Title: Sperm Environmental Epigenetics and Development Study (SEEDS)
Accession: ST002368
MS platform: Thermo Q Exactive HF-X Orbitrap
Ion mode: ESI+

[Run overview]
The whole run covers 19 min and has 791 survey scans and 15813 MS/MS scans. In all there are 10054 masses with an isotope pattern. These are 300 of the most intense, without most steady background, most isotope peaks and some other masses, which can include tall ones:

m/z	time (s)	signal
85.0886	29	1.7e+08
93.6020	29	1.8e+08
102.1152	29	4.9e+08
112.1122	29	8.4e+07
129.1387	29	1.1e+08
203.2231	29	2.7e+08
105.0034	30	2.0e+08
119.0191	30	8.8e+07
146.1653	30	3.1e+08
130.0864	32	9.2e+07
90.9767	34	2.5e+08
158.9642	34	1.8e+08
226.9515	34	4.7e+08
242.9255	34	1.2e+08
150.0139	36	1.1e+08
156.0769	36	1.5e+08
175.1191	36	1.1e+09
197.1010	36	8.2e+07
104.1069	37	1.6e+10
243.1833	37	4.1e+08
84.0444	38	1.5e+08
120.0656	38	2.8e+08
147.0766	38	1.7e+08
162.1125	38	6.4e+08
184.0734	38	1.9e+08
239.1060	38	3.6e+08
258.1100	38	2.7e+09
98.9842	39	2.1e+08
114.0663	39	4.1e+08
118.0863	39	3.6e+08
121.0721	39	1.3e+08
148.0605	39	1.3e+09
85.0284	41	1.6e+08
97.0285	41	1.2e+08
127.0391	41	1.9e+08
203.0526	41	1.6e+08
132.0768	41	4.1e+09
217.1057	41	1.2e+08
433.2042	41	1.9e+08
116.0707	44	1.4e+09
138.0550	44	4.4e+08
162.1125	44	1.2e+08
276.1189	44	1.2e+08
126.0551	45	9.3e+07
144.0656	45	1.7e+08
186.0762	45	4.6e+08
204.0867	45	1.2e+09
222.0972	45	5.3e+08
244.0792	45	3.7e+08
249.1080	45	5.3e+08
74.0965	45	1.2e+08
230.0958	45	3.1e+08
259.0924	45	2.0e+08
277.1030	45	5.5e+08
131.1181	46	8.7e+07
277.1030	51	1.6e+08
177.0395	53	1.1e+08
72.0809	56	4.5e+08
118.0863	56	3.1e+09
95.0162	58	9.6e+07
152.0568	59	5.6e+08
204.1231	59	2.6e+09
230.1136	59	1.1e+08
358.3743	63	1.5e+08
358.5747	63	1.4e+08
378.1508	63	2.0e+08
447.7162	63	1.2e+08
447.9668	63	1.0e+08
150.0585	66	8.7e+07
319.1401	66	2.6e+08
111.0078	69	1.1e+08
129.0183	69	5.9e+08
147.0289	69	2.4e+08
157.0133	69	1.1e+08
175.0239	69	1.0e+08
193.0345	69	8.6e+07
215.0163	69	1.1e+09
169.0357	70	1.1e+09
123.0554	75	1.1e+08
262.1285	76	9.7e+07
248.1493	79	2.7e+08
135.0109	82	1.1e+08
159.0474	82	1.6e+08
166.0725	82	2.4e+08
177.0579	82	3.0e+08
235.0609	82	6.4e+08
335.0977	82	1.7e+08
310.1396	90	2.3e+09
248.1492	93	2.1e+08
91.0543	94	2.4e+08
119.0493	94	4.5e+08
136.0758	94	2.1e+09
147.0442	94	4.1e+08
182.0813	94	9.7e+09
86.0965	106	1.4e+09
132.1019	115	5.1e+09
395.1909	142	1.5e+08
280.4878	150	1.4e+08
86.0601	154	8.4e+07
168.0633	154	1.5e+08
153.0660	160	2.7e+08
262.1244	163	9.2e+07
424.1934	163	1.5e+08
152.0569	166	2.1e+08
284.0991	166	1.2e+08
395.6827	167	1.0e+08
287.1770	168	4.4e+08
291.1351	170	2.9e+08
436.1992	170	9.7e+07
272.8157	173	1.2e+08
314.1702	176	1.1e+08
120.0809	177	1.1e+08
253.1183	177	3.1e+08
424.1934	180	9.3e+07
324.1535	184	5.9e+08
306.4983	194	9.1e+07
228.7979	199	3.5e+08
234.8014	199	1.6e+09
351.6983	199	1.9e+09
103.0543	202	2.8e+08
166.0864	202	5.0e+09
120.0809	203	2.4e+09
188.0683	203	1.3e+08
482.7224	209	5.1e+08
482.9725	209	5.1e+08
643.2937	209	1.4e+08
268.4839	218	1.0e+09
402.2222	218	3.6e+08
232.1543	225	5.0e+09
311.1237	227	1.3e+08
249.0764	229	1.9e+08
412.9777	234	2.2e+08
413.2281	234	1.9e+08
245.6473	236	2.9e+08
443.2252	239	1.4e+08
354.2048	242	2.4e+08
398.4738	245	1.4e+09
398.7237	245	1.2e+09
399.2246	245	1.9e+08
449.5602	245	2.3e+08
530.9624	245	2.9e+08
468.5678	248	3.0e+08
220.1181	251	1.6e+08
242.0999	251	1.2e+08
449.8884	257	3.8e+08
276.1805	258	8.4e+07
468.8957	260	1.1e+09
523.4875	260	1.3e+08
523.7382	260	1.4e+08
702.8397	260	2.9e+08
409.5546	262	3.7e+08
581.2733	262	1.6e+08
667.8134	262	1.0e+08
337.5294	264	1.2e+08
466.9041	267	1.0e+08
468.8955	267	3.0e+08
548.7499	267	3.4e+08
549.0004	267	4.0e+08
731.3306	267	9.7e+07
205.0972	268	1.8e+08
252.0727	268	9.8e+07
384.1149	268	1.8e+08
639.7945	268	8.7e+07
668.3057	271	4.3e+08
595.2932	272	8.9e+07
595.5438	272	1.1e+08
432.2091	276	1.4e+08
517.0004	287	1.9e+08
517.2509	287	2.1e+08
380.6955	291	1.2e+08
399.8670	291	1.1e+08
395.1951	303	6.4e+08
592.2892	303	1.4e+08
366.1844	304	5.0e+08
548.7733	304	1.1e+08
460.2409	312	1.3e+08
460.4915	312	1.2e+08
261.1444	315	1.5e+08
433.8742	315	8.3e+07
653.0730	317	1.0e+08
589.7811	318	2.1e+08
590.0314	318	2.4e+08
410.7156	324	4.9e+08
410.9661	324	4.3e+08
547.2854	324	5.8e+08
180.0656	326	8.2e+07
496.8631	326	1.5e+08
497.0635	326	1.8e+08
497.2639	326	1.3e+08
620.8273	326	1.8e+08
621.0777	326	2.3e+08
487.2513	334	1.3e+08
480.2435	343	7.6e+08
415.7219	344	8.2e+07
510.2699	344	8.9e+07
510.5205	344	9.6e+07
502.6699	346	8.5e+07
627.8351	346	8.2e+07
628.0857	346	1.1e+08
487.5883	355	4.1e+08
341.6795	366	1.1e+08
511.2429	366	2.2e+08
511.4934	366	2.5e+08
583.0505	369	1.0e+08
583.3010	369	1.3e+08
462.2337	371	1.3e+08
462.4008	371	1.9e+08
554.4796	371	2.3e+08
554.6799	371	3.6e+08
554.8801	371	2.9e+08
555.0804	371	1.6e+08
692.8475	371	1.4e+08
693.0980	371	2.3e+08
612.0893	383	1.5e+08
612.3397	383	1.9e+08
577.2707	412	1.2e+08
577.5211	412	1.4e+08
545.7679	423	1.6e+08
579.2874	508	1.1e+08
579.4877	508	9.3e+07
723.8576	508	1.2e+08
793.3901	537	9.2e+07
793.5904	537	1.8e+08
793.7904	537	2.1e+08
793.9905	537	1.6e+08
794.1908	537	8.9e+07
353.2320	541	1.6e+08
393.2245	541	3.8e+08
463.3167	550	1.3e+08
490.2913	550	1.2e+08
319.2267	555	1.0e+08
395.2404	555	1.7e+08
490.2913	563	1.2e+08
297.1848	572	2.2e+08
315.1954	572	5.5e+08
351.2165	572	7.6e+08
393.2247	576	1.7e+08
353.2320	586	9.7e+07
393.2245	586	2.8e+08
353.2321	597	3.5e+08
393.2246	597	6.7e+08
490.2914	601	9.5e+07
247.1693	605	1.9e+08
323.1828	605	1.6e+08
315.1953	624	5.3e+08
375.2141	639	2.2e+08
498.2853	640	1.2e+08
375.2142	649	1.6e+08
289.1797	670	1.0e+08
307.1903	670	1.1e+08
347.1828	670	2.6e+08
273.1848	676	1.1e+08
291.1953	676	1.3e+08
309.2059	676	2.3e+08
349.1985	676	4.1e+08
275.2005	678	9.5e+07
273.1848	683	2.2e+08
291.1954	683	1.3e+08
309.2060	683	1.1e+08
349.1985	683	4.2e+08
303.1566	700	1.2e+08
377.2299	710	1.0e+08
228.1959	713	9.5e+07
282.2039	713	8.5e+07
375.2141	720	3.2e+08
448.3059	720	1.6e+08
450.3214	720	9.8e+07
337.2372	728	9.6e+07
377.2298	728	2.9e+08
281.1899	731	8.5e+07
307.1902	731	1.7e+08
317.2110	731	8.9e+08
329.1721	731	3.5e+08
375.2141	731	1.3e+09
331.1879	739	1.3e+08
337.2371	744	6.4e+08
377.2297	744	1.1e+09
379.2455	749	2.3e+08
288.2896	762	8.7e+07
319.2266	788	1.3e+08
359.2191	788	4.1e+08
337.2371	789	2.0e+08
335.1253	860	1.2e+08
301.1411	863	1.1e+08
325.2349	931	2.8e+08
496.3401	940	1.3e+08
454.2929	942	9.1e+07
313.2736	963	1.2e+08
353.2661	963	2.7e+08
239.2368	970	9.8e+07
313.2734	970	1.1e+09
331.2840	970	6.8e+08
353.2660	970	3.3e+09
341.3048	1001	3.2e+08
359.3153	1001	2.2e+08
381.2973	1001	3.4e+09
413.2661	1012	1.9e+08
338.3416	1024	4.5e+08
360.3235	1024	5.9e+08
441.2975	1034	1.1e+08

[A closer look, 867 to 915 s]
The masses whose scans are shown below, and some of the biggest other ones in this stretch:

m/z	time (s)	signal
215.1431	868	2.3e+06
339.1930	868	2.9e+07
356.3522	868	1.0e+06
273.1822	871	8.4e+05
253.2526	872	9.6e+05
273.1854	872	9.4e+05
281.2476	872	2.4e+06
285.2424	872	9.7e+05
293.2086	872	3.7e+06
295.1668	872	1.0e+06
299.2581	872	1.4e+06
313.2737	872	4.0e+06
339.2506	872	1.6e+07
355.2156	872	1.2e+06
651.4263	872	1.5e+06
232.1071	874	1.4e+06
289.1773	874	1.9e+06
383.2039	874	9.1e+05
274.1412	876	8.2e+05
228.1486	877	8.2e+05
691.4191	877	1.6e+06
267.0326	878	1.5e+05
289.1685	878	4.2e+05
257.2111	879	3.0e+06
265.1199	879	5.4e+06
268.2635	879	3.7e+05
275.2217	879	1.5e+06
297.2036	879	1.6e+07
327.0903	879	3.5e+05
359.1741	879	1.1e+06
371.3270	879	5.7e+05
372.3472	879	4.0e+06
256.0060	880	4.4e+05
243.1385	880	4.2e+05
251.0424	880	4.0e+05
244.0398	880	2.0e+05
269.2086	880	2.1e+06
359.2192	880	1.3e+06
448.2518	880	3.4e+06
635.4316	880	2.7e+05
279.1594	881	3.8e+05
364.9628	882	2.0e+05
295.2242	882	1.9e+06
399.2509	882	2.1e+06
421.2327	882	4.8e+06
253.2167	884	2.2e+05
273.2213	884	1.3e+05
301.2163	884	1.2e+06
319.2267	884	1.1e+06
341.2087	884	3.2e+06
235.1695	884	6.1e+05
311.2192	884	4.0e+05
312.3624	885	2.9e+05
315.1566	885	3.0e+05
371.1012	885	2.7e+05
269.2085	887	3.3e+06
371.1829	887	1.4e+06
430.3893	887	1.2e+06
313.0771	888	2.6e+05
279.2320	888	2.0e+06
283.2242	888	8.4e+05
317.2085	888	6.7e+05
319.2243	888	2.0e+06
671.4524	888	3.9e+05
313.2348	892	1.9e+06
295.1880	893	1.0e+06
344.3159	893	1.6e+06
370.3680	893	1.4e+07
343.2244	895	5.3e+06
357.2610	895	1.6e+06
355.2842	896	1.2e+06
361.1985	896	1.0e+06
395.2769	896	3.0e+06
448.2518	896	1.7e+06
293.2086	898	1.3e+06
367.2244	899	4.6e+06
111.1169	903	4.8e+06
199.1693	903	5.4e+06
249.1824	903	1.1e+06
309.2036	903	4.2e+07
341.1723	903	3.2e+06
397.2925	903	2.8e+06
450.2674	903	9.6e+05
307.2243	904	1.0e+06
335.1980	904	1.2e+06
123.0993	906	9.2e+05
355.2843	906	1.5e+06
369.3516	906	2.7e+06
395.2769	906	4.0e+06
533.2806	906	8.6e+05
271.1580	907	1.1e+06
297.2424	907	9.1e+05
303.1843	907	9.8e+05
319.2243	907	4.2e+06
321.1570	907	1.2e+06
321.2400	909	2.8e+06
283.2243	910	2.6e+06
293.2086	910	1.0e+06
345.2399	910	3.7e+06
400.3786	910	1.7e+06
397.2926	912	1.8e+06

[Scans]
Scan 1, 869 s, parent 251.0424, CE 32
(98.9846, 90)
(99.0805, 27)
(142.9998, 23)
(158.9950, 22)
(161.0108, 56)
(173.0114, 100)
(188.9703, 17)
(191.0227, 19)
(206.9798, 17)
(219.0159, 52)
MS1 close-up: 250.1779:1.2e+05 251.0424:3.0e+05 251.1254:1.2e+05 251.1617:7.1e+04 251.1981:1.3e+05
Likely metal adduct ion. (p = 0.53) The spectrum may be mixed.

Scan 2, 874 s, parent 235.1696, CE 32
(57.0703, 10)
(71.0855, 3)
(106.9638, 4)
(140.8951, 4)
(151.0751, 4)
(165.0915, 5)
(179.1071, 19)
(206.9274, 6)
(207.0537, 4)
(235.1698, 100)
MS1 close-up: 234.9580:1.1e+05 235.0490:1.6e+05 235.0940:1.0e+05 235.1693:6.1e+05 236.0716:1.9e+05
Ion formula C15H23O2+; adduct and structure open. (p = 0.97).
Peaks:
  57.0703: C4H9+ loss of C11H14O2
  71.0855: C5H11+ loss of C10H12O2
  151.0751: C9H11O2+ loss of C6H12
  165.0915: C10H13O2+ loss of C5H10
  179.1071: C11H15O2+ loss of C4H8
  235.1698: precursor
Candidates for C15H22O2 [M+H]+, with the chance of each:
  Petasol, C=C(C)C1CC2(C)C(=CC1=O)CCC(O)C2C: 21%
  none of these: 79%

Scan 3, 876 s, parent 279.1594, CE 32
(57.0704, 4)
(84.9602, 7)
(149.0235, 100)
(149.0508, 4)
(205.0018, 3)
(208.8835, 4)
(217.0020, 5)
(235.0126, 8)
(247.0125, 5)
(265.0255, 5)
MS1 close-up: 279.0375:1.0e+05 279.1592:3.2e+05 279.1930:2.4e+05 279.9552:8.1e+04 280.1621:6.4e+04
Ion formula C16H23O4+; adduct and structure open. (p = 0.98).
Peaks:
  149.0235: C8H5O3+ loss of C8H18O
Candidates for C16H22O4 [M+H]+, with the chance of each:
  O=C1CCC2(CC1)OOC1(O2)C2CC3CC(C2)CC1C3: 32%
  Dibutyl phthalate, CCCCOC(=O)c1ccccc1C(=O)OCCCC: 28%
  Diisobutyl phthalate, CC(C)COC(=O)c1ccccc1C(=O)OCC(C)C: 7%
  none of these: 33%

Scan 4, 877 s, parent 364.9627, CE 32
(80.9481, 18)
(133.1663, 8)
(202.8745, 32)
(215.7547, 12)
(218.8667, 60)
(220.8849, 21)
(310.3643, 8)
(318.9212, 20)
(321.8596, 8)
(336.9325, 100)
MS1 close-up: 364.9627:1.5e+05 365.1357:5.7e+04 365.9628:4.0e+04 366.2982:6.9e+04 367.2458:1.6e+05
Likely inorganic or metal-containing ion. (p = 0.80)

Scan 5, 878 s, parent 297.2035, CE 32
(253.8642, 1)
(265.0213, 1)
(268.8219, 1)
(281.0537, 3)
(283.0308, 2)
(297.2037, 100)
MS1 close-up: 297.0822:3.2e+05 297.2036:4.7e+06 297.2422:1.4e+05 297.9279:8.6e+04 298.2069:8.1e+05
Ion formula C15H30NaO4+; adduct and structure open. Another ion of the same compound would help confirm this.

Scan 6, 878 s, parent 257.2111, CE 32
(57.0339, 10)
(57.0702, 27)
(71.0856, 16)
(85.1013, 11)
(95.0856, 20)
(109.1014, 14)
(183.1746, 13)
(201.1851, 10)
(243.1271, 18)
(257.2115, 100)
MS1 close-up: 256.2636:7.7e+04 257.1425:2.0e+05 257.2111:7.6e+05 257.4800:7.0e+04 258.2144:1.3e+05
Probably MG 12:0, C15H30O4, as [M+H-H2O]+. (p = 0.70).
Peaks:
  57.0339: C3H5O+
  57.0702: C4H9+
  71.0856: C5H11+ loss of C10H18O3
  85.1013: C6H13+ loss of C9H16O3
  95.0856: C7H11+ loss of C8H18O3
  109.1014: C8H13+ loss of C7H16O3
  183.1746: C12H23O+ loss of C3H6O2
  201.1851: C12H25O2+ loss of C3H4O
  257.2115: precursor

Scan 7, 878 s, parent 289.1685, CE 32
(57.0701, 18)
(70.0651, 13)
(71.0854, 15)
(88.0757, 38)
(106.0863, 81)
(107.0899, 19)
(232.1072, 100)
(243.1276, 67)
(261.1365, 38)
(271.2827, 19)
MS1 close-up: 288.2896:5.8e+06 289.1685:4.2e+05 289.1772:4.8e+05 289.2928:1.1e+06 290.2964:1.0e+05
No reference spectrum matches. No formula scored well. Precursor loses C2H4 to 261.1365, C2H6O to 243.1276. Fragments with one fitting formula: 106.0863 C4H12NO2+, 88.0757 C4H10NO+, 71.0854 C5H11+, 70.0651 C4H8N+, 57.0701 C4H9+. The spectrum may be mixed.

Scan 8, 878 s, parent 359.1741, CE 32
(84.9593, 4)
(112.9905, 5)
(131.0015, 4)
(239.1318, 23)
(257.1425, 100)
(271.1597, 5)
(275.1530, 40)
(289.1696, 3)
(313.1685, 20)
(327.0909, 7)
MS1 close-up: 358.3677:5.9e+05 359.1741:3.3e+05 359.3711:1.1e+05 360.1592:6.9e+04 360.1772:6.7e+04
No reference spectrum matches. Candidate ion formulas, none certain: C15H27N4O4S+, score 0.14. Precursor loses CH2O2 to 313.1685.

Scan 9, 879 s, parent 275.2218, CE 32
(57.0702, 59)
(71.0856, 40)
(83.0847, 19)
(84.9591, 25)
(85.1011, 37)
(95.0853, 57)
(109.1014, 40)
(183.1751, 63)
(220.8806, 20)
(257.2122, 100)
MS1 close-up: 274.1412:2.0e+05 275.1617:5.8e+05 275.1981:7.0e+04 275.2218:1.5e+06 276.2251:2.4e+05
Appears at about the same time as scan 6, and together they fit one molecule, C15H30O4, as [M+H-H2O]+ there and [M+H]+ here. Probably MG 12:0, C15H30O4, as [M+H]+. (p = 0.90).
Peaks:
  57.0702: C4H9+
  71.0856: C5H11+
  83.0847: C6H11+ loss of C9H20O4
  85.1011: C6H13+ loss of C9H18O4
  95.0853: C7H11+
  109.1014: C8H13+
  183.1751: C12H23O+ loss of C3H8O3
  257.2122: C15H29O3+ loss of H2O

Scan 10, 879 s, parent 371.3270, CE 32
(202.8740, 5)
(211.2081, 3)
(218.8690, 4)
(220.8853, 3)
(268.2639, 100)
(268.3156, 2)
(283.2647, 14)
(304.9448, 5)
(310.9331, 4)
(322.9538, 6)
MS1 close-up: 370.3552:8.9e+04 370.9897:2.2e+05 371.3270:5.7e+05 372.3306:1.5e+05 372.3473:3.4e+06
Tentative composition C21H43N2O3+. This scan alone may not settle the call. (p = 0.77).
Peaks:
  268.2639: C17H34NO+ loss of C4H9NO2

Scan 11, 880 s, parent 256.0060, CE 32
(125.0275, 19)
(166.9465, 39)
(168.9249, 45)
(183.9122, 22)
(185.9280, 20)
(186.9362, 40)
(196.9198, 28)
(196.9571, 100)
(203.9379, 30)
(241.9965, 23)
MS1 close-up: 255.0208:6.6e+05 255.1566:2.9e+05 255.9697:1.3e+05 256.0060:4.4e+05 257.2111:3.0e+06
Likely inorganic or metal-containing ion. (p = 0.80)

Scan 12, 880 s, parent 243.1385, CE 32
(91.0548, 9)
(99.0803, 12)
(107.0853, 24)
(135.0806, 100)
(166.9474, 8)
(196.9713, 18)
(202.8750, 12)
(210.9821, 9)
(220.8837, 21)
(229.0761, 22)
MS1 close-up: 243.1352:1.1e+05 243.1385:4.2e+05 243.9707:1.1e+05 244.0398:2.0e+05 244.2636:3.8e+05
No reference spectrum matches. Candidate ion formulas, none certain: C16H19O2+, score 0.54. Under C16H19O2+: fragments: 135.0806 C9H11O+, 107.0853 C8H11+, 99.0803 C6H11O+, 91.0548 C7H7+. The spectrum may be mixed.

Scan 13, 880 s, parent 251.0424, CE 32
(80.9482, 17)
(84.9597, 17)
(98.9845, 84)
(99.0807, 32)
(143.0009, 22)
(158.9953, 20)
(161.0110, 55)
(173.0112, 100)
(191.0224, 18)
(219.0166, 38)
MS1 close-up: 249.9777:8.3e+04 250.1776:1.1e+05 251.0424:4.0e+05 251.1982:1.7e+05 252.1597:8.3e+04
Likely metal adduct ion. (p = 0.53)

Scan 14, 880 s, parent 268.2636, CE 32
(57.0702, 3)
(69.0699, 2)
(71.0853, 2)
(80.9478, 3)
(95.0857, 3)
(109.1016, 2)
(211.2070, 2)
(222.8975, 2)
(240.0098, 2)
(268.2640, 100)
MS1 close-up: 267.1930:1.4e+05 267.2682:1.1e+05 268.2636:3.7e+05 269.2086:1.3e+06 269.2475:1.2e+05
Tentative composition C17H34NO+. (p = 0.88).
Peaks:
  57.0702: C4H9+
  69.0699: C5H9+ loss of C12H25NO
  71.0853: C5H11+ loss of C12H23NO
  95.0857: C7H11+ loss of C10H23NO
  109.1016: C8H13+ loss of C9H21NO
  268.2640: precursor

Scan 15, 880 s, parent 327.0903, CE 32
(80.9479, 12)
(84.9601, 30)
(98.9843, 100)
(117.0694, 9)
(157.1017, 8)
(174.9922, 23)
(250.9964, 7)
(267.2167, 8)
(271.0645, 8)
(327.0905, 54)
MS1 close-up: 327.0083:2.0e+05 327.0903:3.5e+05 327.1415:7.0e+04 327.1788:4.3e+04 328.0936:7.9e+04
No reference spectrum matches. No formula scored well. Fragments with one fitting formula: 157.1017 C12H13+.

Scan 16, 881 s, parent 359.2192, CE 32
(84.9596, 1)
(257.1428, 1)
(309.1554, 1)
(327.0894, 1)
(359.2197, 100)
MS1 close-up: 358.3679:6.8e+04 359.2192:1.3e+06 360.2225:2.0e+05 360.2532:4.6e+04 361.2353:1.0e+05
Tentative composition C20H32NaO4+.

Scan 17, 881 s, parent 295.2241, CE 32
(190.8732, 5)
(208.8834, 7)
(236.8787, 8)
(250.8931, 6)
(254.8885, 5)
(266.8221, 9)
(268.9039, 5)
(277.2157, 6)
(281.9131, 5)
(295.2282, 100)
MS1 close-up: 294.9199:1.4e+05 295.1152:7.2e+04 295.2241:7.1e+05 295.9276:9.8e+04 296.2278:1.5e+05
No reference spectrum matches. No formula scored well.

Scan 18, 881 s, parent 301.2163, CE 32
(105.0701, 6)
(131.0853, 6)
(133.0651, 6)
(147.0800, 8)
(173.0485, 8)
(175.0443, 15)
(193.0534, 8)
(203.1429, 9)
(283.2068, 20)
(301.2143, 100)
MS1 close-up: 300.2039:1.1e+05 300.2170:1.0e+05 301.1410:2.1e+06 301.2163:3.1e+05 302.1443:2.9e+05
Ion formula C20H29O2+; adduct and structure open. (p = 1.00).
Peaks:
  105.0701: C8H9+ loss of C12H20O2
  131.0853: C10H11+ loss of C10H18O2
  133.0651: C9H9O+ loss of C11H20O
  147.0800: C10H11O+ loss of C10H18O
  203.1429: C14H19O+ loss of C6H10O
  283.2068: C20H27O+ loss of H2O
  301.2143: precursor

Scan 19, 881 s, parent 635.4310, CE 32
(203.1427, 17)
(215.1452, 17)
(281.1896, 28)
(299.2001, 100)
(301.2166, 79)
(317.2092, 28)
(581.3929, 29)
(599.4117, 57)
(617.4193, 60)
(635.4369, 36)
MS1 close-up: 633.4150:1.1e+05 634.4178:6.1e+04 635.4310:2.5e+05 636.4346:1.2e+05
Ion C40H59O6+, likely [M+H]+ of C40H58O6; structure open. (p = 0.71).
Peaks:
  203.1427: C14H19O+
  281.1896: C20H25O+
  299.2001: C20H27O2+
  301.2166: C20H29O2+
  599.4117: C40H55O4+ loss of 2 H2O
  617.4193: C40H57O5+ loss of H2O
  635.4369: precursor

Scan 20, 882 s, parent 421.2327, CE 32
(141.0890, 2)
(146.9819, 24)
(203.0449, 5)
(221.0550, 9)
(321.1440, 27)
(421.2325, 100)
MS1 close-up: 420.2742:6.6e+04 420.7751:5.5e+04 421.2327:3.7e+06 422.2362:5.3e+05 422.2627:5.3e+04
Ion C18H39NaO7P+, likely [M+Na]+ of C18H39O7P; structure open. (p = 1.00). Likely class: Organic phosphoric acids and derivatives.
Peaks:
  141.0890: C6H14NaO2+
  146.9819: C2H5NaO4P+
  203.0449: C6H13NaO4P+
  221.0550: C6H15NaO5P+
  321.1440: C12H27NaO6P+ loss of C6H12O
  421.2325: precursor
Candidates for C18H39O7P [M+Na]+, with the chance of each:
  Tri(butoxyethyl)phosphate, CCCCOCCOP(=O)(OCCOCCCC)OCCOCCCC: 17%
  none of these: 83%

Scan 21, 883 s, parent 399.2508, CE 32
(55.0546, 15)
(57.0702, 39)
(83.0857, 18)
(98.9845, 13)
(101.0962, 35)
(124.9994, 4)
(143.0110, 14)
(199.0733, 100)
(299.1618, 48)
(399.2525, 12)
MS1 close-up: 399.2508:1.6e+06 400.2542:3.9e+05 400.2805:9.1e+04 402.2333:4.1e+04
Elutes with scan 20, and together they fit one molecule, C18H39O7P, as [M+Na]+ there and [M+H]+ here. Tri(butoxyethyl)phosphate, CCCCOCCOP(=O)(OCCOCCCC)OCCOCCCC; C18H39O7P, [M+H]+. No standard was run. (p = 0.97). Likely class: Organic phosphoric acids and derivatives.
Peaks:
  55.0546: C4H7+
  57.0702: C4H9+ (*CCCC)
  83.0857: C6H11+
  98.9845: H4O4P+
  101.0962: C6H13O+ (*CCOCCCC)
  143.0110: C2H8O5P+
  199.0733: C6H16O5P+
  299.1618: C12H28O6P+ (*OP(=O)(OCCOCCCC)OCCOCCCC)
  399.2525: precursor
Candidates for C18H39O7P [M+H]+, with the chance of each:
  Tri(butoxyethyl)phosphate, CCCCOCCOP(=O)(OCCOCCCC)OCCOCCCC: 97%
  none of these: 3%

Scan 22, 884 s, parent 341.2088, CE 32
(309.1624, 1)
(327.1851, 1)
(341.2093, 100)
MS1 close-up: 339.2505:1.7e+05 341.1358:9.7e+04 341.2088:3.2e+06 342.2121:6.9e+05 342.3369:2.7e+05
Ion formula C20H30NaO3+; adduct and structure open. Another ion of the same compound would help confirm this.

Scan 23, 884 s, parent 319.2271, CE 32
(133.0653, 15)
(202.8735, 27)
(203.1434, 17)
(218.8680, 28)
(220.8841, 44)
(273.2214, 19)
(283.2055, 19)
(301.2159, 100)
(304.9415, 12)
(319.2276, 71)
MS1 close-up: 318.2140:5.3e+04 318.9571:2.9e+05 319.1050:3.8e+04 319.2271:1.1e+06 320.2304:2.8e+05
Ion formula C20H31O3+; adduct and structure open. (p = 1.00).
Peaks:
  133.0653: C9H9O+ loss of C11H22O2
  203.1434: C14H19O+ loss of C6H12O2
  273.2214: C19H29O+ loss of CH2O2
  283.2055: C20H27O+ loss of 2 H2O
  301.2159: C20H29O2+ loss of H2O
  319.2276: precursor
Candidates, with the chance of each:
  PGB1, CCCCCC(O)C=CC1=C(CCCCCCC(=O)O)C(=O)CC1 as [M+H-H2O]+: 46%
  alprostadil, CCCCCC(O)C=CC1C(O)CC(=O)C1CCCCCCC(=O)O as [M+H-2H2O]+: 12%
  CCCCCC(O)C=CC1=C(CCCCCCC(=O)O)CCC1=O as [M+H-H2O]+: 10%
  CCCCCC1C(=O)C=CC1C=CC(O)CCCCCCC(=O)O as [M+H-H2O]+: 4%
  CCCCCC1=C(C=CC(O)CCCCCCC(=O)O)C(=O)CC1 as [M+H-H2O]+: 3%
  none of these: 25%

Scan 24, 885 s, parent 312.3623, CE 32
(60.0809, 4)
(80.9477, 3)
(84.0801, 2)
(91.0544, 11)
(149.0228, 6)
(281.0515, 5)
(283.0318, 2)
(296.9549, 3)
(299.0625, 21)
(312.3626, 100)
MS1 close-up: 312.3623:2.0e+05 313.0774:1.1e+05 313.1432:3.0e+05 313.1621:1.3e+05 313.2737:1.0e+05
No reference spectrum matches. No formula scored well. Fragments with one fitting formula: 91.0544 C7H7+, 60.0809 C3H10N+. Often a marker: 91.0544 (benzyl or tropylium); isomers are possible. The spectrum may be mixed.

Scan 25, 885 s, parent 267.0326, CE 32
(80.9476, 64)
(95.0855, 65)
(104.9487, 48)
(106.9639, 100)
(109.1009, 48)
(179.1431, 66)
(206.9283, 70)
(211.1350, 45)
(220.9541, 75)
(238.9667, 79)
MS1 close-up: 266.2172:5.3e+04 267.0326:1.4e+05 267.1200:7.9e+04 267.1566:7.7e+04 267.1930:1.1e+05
Likely inorganic or metal-containing ion. (p = 0.80) The spectrum may be mixed.

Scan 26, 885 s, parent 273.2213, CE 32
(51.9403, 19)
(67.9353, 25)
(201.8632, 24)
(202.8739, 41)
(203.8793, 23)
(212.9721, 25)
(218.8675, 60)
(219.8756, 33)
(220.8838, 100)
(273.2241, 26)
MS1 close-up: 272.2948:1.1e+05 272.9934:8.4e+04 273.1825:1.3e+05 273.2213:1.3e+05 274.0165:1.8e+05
Appears at about the same time as scan 23, whose fragments include this mass, so it may be a piece broken off in the ion source. Without that clue: Ion formula C19H29O+; adduct and structure open. Possibly formed in the source. Much of the strong signal is not assigned to this ion. The spectrum may be mixed.

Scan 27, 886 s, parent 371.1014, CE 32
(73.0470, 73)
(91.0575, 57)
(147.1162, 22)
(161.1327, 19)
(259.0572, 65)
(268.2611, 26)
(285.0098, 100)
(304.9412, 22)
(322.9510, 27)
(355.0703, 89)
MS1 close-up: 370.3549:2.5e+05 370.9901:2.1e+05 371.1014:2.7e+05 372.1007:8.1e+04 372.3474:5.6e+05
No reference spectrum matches. No formula scored well. Fragments with one fitting formula: 161.1327 C12H17+. The spectrum may be mixed.

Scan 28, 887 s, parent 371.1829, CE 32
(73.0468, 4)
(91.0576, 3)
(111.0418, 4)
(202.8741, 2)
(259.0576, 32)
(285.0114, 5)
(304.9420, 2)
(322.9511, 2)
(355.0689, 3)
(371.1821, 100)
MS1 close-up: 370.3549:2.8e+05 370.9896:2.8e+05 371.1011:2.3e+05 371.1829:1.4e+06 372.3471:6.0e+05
Tentative composition C20H28NaO5+. (p = 0.69).
Peaks:
  111.0418: C4H8NaO2+
  259.0576: C12H12NaO5+ loss of C8H16
  371.1821: precursor

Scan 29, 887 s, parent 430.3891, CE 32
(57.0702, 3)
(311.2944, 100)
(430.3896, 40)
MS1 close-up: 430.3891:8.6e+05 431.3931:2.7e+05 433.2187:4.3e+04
Ion formula C25H52NO4+; adduct and structure open. (p = 0.93). Likely class: Fatty Acyls.
Peaks:
  311.2944: C20H39O2+ loss of C5H13NO2
  430.3896: precursor

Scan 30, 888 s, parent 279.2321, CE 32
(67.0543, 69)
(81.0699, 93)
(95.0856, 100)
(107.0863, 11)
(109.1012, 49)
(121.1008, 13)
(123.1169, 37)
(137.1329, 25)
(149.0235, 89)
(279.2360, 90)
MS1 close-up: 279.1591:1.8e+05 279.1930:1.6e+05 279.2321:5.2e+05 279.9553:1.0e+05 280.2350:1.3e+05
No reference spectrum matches. No formula scored well. Fragments with one fitting formula: 137.1329 C10H17+, 123.1169 C9H15+, 121.1008 C9H13+, 109.1012 C8H13+, 95.0856 C7H11+, 81.0699 C6H9+, 67.0543 C5H7+. The spectrum may be mixed.

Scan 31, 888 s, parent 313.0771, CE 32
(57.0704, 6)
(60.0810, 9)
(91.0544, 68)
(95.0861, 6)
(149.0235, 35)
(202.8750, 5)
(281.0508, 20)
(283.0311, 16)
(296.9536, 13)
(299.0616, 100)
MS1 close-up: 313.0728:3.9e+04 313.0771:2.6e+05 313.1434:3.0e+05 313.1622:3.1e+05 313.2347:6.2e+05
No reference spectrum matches. No formula scored well. Fragments with one fitting formula: 95.0861 C7H11+, 91.0544 C7H7+, 60.0810 C3H10N+, 57.0704 C4H9+. Often a marker: 91.0544 (benzyl or tropylium); isomers are possible. The spectrum may be mixed.

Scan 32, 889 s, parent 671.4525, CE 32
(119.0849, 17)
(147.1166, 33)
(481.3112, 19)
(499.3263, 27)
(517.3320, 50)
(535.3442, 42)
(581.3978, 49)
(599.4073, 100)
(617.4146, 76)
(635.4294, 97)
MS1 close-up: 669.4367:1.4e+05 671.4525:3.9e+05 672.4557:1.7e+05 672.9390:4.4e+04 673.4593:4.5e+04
Tentative composition C40H63O8+.

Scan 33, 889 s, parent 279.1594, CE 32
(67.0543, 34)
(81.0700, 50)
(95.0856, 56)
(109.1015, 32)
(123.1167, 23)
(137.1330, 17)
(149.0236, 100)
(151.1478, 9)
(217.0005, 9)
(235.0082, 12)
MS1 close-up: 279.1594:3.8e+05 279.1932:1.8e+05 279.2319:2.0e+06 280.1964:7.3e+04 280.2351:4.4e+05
Ion C16H23O4+, likely [M+H]+ of C16H22O4; structure open. (p = 0.95).
Peaks:
  67.0543: C5H7+
  81.0700: C6H9+ loss of C10H14O4
  95.0856: C7H11+ loss of C9H12O4
  109.1015: C8H13+ loss of C8H10O4
  123.1167: C9H15+ loss of C7H8O4
  137.1330: C10H17+ loss of C6H6O4
  149.0236: C8H5O3+ loss of C8H18O
  151.1478: C11H19+ loss of C5H4O4

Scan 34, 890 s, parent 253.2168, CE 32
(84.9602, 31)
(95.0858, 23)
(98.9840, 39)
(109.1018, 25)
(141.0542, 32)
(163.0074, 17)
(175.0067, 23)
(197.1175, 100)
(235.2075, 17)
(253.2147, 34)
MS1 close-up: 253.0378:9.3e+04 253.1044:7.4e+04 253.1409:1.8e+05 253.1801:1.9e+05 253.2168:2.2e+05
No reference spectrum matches. No formula scored well. Fragments with one fitting formula: 109.1018 C8H13+, 95.0858 C7H11+. The spectrum may be mixed.

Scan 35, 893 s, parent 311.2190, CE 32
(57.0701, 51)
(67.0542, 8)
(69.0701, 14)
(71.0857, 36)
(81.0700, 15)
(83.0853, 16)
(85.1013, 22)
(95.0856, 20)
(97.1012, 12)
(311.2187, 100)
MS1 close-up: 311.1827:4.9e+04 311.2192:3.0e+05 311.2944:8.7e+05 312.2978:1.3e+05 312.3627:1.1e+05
Tentative composition C16H32NaO4+. (p = 0.77) Likely class: Glycerolipids. The spectrum may be mixed.
Peaks:
  57.0701: C4H9+
  67.0542: C5H7+
  69.0701: C5H9+
  71.0857: C5H11+
  81.0700: C6H9+
  83.0853: C6H11+
  85.1013: C6H13+
  95.0856: C7H11+
  97.1012: C7H13+
  311.2187: precursor

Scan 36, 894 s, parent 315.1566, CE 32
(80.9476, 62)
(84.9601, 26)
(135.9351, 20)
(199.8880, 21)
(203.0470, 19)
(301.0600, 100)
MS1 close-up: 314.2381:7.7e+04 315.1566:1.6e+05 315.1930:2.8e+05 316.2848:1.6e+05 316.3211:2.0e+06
Tentative composition C17H24NaO4+. Another ion of the same compound would help confirm this. The spectrum may be mixed.

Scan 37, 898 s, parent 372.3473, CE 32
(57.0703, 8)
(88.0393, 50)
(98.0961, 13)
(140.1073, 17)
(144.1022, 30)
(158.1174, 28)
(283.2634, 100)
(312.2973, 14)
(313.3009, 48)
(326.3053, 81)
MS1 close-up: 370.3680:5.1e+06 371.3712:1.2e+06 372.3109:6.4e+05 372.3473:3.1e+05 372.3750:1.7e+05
Ion formula C22H46NO3+; adduct and structure open. (p = 0.94).
Peaks:
  57.0703: C4H9+
  88.0393: C3H6NO2+
  98.0961: C6H12N+
  140.1073: C8H14NO+
  144.1022: C7H14NO2+
  158.1174: C8H16NO2+
  283.2634: C18H35O2+ loss of C4H11NO
  326.3053: C20H40NO2+ loss of C2H6O

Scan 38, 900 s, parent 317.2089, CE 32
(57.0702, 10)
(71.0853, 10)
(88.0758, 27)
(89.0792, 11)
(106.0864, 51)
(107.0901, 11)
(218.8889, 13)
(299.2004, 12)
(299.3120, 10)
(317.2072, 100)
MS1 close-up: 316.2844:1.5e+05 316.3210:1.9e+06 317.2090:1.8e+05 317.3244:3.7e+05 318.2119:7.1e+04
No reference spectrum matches. No formula scored well. Fragments with one fitting formula: 106.0864 C4H12NO2+, 88.0758 C4H10NO+, 71.0853 C5H11+, 57.0702 C4H9+. The spectrum may be mixed.

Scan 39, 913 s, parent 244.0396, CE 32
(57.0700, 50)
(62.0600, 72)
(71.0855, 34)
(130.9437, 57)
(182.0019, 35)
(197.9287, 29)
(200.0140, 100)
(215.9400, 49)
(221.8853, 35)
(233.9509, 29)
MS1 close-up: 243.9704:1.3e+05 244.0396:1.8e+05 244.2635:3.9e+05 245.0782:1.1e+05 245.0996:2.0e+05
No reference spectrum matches. No formula scored well. Fragments with one fitting formula: 62.0600 C2H8NO+, 57.0700 C4H9+. The spectrum may be mixed.

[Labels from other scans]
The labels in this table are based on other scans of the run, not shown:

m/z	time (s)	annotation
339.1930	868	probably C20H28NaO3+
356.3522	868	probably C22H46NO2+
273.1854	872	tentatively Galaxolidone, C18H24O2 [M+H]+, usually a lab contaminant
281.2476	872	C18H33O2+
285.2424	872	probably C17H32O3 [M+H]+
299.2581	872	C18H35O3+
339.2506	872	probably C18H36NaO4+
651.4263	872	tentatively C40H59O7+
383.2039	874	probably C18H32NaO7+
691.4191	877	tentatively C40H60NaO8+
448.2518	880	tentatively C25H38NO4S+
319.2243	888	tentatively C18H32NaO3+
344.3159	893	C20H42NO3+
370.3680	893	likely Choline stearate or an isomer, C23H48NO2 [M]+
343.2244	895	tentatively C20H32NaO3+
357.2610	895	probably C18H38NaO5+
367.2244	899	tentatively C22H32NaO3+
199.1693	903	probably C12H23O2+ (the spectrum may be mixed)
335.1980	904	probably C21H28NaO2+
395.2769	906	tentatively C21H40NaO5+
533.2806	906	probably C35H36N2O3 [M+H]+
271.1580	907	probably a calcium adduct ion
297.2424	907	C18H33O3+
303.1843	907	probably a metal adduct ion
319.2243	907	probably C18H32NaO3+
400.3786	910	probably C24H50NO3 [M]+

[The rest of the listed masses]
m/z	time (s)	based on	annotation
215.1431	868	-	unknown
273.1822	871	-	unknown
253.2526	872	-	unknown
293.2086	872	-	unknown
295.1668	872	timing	probably [M+Na]+ of the molecule that gives 273.1854 (tentatively Galaxolidone), usually a lab contaminant
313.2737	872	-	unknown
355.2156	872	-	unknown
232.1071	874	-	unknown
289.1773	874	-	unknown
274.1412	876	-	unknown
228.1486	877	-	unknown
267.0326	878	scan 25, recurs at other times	probably an inorganic or metal-containing ion (perhaps background, or a peak's tail)
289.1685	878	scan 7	unknown
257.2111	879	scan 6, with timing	probably [M+H-H2O]+ of the molecule that gives 275.2217 (likely MG 12:0)
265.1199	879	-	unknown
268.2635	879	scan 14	tentatively C17H34NO+
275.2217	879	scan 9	likely MG 12:0, C15H30O4 [M+H]+
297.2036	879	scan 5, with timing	probably [M+Na]+ of the molecule that gives 275.2217 (likely MG 12:0)
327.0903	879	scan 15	unknown
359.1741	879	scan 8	unknown
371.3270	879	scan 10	tentatively C21H43N2O3+
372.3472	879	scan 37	C22H46NO3+
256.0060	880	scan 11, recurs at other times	probably an inorganic or metal-containing ion (perhaps background, or a peak's tail)
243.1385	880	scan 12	unknown
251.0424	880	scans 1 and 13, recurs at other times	probably a metal adduct ion (perhaps background, or a peak's tail)
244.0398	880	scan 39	unknown
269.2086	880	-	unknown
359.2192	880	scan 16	tentatively C20H32NaO4+
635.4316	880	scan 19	probably C40H58O6 [M+H]+
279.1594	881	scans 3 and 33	probably C16H22O4 [M+H]+
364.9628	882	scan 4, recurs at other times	probably an inorganic or metal-containing ion (perhaps background, or a peak's tail)
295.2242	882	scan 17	unknown
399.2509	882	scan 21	Tri(butoxyethyl)phosphate, C18H39O7P [M+H]+, usually a lab contaminant
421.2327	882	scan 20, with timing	probably [M+Na]+ of the molecule that gives 399.2509 (Tri(butoxyethyl)phosphate), usually a lab contaminant
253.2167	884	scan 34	unknown
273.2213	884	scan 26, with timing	C19H29O+, probably an in-source fragment of the molecule that gives 319.2267 (C20H30O3)
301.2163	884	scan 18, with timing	probably [M+H-H2O]+ of the molecule that gives 319.2267 (C20H30O3)
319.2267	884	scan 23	C20H31O3+, which with 341.2087, 301.2163 and 273.2213 fits [M+H]+ of C20H30O3
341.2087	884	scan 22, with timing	probably [M+Na]+ of the molecule that gives 319.2267 (C20H30O3)
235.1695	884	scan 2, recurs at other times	C15H23O2+ (perhaps background, or a peak's tail)
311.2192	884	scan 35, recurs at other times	tentatively C16H32NaO4+ (the spectrum may be mixed) (perhaps background, or a peak's tail)
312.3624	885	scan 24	unknown
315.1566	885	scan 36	tentatively C17H24NaO4+ (the spectrum may be mixed)
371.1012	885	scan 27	unknown
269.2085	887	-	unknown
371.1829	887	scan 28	tentatively C20H28NaO5+
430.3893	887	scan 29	C25H52NO4+
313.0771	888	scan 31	unknown
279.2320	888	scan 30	unknown
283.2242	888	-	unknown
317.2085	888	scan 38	unknown
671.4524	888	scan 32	tentatively C40H63O8+
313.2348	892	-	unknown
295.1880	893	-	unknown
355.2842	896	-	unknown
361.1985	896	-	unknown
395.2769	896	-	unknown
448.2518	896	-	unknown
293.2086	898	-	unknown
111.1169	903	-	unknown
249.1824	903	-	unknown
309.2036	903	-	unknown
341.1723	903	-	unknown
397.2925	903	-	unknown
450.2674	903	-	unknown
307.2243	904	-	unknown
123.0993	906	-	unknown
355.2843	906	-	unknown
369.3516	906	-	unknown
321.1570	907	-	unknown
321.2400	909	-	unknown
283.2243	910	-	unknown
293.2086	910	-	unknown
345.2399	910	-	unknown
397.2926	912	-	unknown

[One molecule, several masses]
- At 872 s, 2 masses probably come from one molecule, tentatively Galaxolidone (C18H24O2), usually a lab contaminant: 273.1854 [M+H]+ and 295.1668 [M+Na]+.
- At 879 s, 3 masses probably come from one molecule, likely MG 12:0 (C15H30O4): 275.2217 [M+H]+, 297.2036 [M+Na]+ and 257.2111 [M+H-H2O]+.
- At 882 s, 2 masses probably come from one molecule, Tri(butoxyethyl)phosphate (C18H39O7P), usually a lab contaminant: 399.2509 [M+H]+ and 421.2327 [M+Na]+.
- At 884 s, 4 masses probably come from one molecule, C20H30O3: 319.2267 [M+H]+, 341.2087 [M+Na]+, 301.2163 [M+H-H2O]+ and 273.2213 fragment.